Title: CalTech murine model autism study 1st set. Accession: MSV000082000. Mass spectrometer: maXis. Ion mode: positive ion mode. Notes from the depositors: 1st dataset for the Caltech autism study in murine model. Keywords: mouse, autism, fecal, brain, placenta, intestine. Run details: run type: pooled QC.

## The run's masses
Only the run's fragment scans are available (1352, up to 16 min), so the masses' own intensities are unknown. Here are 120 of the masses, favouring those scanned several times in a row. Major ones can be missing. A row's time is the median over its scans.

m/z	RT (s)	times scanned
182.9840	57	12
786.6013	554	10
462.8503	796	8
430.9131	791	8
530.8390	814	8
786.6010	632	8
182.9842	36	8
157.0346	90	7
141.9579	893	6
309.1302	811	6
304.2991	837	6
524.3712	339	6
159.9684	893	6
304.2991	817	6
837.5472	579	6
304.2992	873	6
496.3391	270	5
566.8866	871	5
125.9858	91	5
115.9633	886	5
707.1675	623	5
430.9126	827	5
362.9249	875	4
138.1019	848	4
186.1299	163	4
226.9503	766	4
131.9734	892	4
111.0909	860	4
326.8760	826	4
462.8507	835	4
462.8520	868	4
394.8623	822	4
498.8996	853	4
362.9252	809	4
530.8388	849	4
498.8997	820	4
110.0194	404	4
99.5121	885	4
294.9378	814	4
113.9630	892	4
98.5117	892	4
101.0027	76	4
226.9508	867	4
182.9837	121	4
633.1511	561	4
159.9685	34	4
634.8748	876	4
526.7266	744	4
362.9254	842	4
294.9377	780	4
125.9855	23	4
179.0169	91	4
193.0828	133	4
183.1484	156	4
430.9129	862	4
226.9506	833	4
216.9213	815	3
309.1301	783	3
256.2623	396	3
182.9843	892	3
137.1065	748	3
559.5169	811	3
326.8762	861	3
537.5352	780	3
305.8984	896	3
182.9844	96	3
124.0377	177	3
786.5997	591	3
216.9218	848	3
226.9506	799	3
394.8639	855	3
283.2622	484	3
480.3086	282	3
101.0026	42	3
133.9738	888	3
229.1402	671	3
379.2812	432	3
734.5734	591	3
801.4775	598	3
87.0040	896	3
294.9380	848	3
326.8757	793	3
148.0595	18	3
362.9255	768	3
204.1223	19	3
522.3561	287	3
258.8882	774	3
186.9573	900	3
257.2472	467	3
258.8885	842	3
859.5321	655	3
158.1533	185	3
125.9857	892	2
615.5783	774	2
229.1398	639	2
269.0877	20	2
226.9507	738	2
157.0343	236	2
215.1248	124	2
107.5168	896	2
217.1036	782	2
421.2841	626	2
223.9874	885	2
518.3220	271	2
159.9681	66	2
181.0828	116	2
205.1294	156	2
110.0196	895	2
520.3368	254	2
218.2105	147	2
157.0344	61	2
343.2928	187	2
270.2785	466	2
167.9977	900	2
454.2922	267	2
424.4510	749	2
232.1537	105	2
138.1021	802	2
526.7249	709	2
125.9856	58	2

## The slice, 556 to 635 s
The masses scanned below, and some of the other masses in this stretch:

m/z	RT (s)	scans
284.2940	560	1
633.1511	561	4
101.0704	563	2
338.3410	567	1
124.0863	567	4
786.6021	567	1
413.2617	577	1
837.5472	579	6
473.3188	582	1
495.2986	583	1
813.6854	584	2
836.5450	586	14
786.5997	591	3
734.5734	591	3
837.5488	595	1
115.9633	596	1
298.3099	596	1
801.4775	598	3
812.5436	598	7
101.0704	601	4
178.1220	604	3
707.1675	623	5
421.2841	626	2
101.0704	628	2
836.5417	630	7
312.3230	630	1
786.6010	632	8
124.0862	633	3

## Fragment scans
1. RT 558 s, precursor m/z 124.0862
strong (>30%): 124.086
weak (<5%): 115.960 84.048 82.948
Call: Best ion formula, uncertain: C6H10N3+. A better scan would help confirm this.

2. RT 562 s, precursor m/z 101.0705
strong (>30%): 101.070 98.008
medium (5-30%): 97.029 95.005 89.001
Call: Best ion formula, uncertain: C4H9N2O+. A better scan would help confirm this.

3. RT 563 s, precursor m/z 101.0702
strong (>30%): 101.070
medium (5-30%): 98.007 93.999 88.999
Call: Best ion formula, uncertain: C4H9N2O+. A better scan would help confirm this.

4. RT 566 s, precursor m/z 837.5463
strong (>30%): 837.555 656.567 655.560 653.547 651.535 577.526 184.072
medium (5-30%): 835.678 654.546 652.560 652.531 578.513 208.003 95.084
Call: Likely the lipid PS 40:6 (C46H78NO10P, [M+H]+). The selected precursor is its M+1 isotope peak.

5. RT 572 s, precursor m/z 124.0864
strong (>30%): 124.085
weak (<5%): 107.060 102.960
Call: Best ion formula, uncertain: C6H10N3+. A better scan would help confirm this.

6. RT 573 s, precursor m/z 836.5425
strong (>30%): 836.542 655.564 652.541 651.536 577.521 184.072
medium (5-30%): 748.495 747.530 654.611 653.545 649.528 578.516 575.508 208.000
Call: The ion is C46H79NO10P+. Class: Glycerophospholipids.
Peak assignments: 184.072: C5H15NO4P+ | 208.000: C5H7NO6P+ | 649.528: C40H74O4P+ | 652.541: C39H75NO4P+ | 655.564: C43H75O4+ | 747.530: C44H76O7P+ loss of C2H3NO3 | 836.542: precursor

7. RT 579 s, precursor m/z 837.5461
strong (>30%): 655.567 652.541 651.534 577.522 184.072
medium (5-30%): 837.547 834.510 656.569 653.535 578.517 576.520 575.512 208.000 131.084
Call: Likely the lipid PS 40:6 (C46H78NO10P, [M+H]+). The selected precursor is its M+1 isotope peak.

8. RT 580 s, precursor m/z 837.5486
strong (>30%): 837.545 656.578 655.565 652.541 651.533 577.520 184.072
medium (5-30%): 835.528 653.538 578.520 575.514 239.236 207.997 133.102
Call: Likely the lipid PS 40:6 (C46H78NO10P, [M+H]+). The selected precursor is its M+1 isotope peak.

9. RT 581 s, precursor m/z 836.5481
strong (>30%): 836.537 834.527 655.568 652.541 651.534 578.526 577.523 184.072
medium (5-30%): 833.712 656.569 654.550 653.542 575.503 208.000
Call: C46H79NO10P+; most likely C46H78NO10P as [M+H]+. No structure assigned. Class: Glycerophospholipids. A better scan would help confirm this.
Peak assignments: 184.072: C5H15NO4P+ | 208.000: C5H7NO6P+ | 575.503: C37H67O4+ | 577.523: C40H67NO+• | 652.541: C39H75NO4P+ | 655.568: C43H75O4+ | 836.537: precursor

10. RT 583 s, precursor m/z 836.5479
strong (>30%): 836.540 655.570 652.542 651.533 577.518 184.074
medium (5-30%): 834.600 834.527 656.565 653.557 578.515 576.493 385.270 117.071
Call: Likely the lipid PS 40:6 (C46H78NO10P, [M+H]+). A better scan would help confirm this.
Peak assignments: 117.071: C9H9+ | 577.518: C37H69O4+ | 578.515: C36H68NO4+ | 652.542: C39H75NO4P+ | 836.540: precursor

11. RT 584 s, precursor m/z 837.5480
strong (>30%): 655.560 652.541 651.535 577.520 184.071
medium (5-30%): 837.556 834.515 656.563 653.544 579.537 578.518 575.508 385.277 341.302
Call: Best ion formula, uncertain: C46H79NO10P+. Class: Glycerophospholipids. The selected precursor is its M+1 isotope peak.

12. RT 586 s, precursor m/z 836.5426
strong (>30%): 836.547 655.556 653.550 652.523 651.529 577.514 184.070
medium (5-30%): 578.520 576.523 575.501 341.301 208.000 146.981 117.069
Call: Best ion formula, uncertain: C46H79NO10P+.

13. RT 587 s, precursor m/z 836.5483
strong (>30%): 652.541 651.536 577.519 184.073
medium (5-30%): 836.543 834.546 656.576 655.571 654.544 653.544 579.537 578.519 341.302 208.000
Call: Best ion formula, uncertain: C46H79NO10P+. Class: Glycerophospholipids. A better scan would help confirm this.
Peak assignments: 184.073: C5H15NO4P+ | 208.000: C5H7NO6P+ | 341.302: C21H41O3+ | 577.519: C37H69O4+ | 652.541: C39H75NO4P+ | 836.543: precursor

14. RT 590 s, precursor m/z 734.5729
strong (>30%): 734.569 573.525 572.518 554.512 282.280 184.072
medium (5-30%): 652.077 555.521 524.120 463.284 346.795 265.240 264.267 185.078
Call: Neutral losses: C6H10O5 to 572.518, C6H12O6 to 554.512. No confident formula. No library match.

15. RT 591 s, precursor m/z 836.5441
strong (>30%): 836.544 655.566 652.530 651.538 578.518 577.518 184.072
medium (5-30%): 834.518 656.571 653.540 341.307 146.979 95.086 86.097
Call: The ion is C46H79NO10P+. Class: Glycerophospholipids.
Peak assignments: 86.097: C5H12N+ | 95.086: C7H11+ | 146.979: C3HNO6+• | 184.072: C5H15NO4P+ | 341.307: C24H39N+• | 577.518: C37H69O4+ | 655.566: C43H75O4+ | 836.544: precursor

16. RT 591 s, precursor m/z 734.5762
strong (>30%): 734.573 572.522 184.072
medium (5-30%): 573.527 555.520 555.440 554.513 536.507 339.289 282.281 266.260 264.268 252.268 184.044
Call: Neutral losses: C6H10O5 to 572.522, C6H12O6 to 554.513. No confident formula. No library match.

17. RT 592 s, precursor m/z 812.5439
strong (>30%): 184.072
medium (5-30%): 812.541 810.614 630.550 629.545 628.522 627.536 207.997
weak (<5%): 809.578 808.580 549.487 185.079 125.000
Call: C44H79NO10P+; most likely C44H78NO10P as [M+H]+. No structure assigned. Class: Glycerophospholipids.
Peak assignments: 125.000: C2H6O4P+ | 184.072: C5H15NO4P+ | 627.536: C41H71O4+ | 629.545: C41H73O4+ | 812.541: precursor

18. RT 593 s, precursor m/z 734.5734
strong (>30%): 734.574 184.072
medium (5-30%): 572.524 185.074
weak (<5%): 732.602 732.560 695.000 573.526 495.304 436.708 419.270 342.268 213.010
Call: Best ion formula, uncertain: C40H81NO8P+. Class: Glycerophospholipids.
Peak assignments: 184.072: C5H15NO4P+ | 495.304: C24H48O8P+ | 572.524: C34H70NO5+ | 734.574: precursor

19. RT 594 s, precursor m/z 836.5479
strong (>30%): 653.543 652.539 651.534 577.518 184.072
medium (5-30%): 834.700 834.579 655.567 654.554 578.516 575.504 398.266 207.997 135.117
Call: C46H79NO10P+; most likely C46H78NO10P as [M+H]+. No structure assigned. Class: Glycerophospholipids. A better scan would help confirm this.
Peak assignments: 135.117: C10H15+ | 184.072: C5H15NO4P+ | 577.518: C37H69O4+ | 655.567: C43H75O4+

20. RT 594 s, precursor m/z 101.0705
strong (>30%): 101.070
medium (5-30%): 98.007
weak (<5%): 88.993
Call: The ion is C4H9N2O+. A better scan would help confirm this.

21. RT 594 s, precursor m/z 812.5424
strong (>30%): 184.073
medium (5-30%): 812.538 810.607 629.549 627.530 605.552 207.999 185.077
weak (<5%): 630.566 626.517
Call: Likely the lipid PS 38:4 (C44H78NO10P, [M+H]+).
Peak assignments: 184.073: C5H15NO4P+ | 207.999: C5H7NO6P+ | 627.530: C41H71O4+ | 629.549: C41H73O4+ | 812.538: precursor

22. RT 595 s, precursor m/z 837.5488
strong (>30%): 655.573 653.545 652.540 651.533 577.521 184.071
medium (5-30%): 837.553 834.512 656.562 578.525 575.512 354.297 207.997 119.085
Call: Likely the lipid PS 40:6 (C46H78NO10P, [M+H]+). The selected precursor is its M+1 isotope peak.

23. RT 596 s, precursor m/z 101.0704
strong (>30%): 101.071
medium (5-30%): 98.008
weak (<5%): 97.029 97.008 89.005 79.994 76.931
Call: Best ion formula, uncertain: C4H9N2O+. A better scan would help confirm this.

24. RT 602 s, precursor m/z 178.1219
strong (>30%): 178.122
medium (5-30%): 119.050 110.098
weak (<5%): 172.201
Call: The ion is C11H16NO+. A better scan would help confirm this.

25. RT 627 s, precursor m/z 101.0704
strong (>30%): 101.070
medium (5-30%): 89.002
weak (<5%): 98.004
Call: Best ion formula, uncertain: C4H9N2O+. A better scan would help confirm this.

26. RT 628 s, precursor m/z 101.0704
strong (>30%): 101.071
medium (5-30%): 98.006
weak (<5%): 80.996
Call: Best ion formula, uncertain: C4H9N2O+. A better scan would help confirm this.

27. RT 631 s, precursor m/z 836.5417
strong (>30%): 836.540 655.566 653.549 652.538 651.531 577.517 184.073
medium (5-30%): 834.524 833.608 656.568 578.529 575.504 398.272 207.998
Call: The ion is C46H79NO10P+. Class: Glycerophospholipids.
Peak assignments: 184.073: C5H15NO4P+ | 575.504: C37H67O4+ | 577.517: C37H69O4+ | 653.549: C43H73O4+ | 655.566: C43H75O4+ | 836.540: precursor

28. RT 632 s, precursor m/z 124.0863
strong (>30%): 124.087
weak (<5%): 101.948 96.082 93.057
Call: Best ion formula, uncertain: C6H10N3+. A better scan would help confirm this.

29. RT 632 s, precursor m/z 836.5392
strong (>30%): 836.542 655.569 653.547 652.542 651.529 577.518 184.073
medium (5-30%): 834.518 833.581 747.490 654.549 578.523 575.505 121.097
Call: The ion is C46H79NO10P+. Class: Glycerophospholipids.
Peak assignments: 184.073: C5H15NO4P+ | 577.518: C37H69O4+ | 652.542: C39H75NO4P+ | 653.547: C43H73O4+ | 747.490: C43H72O8P+ loss of C3H7NO2 | 836.542: precursor

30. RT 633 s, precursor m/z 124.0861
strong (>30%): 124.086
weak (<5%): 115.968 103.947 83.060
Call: The ion is C6H10N3+. A better scan would help confirm this.

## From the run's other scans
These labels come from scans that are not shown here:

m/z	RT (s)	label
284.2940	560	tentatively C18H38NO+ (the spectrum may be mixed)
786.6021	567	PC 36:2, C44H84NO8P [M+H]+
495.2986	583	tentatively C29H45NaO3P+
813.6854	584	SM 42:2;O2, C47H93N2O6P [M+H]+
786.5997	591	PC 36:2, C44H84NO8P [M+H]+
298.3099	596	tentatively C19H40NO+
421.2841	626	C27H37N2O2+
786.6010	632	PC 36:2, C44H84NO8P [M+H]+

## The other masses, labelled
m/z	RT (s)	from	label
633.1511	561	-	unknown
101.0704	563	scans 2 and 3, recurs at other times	tentatively C4H9N2O+ (perhaps background, or a peak's tail)
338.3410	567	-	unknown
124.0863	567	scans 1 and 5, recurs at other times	tentatively C6H10N3+ (perhaps background, or a peak's tail)
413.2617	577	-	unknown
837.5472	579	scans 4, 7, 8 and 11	perhaps an isotope peak of C46H79NO10P+
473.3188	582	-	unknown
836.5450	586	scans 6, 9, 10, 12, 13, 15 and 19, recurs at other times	likely PS 40:6, C46H78NO10P [M+H]+ (perhaps background, or a peak's tail)
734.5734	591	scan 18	tentatively C40H81NO8P+
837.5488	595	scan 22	perhaps an isotope peak of C46H79NO10P+
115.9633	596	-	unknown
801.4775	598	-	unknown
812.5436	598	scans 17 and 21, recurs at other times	likely PS 38:4, C44H78NO10P [M+H]+ (perhaps background, or a peak's tail)
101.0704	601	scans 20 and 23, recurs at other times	probably C4H9N2O+ (perhaps background, or a peak's tail)
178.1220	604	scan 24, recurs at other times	probably C11H16NO+ (perhaps background, or a peak's tail)
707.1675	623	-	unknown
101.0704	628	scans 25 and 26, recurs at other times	tentatively C4H9N2O+ (perhaps background, or a peak's tail)
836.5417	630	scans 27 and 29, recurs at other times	C46H79NO10P+ (perhaps background, or a peak's tail)
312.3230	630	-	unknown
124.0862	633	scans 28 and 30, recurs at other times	tentatively C6H10N3+ (perhaps background, or a peak's tail)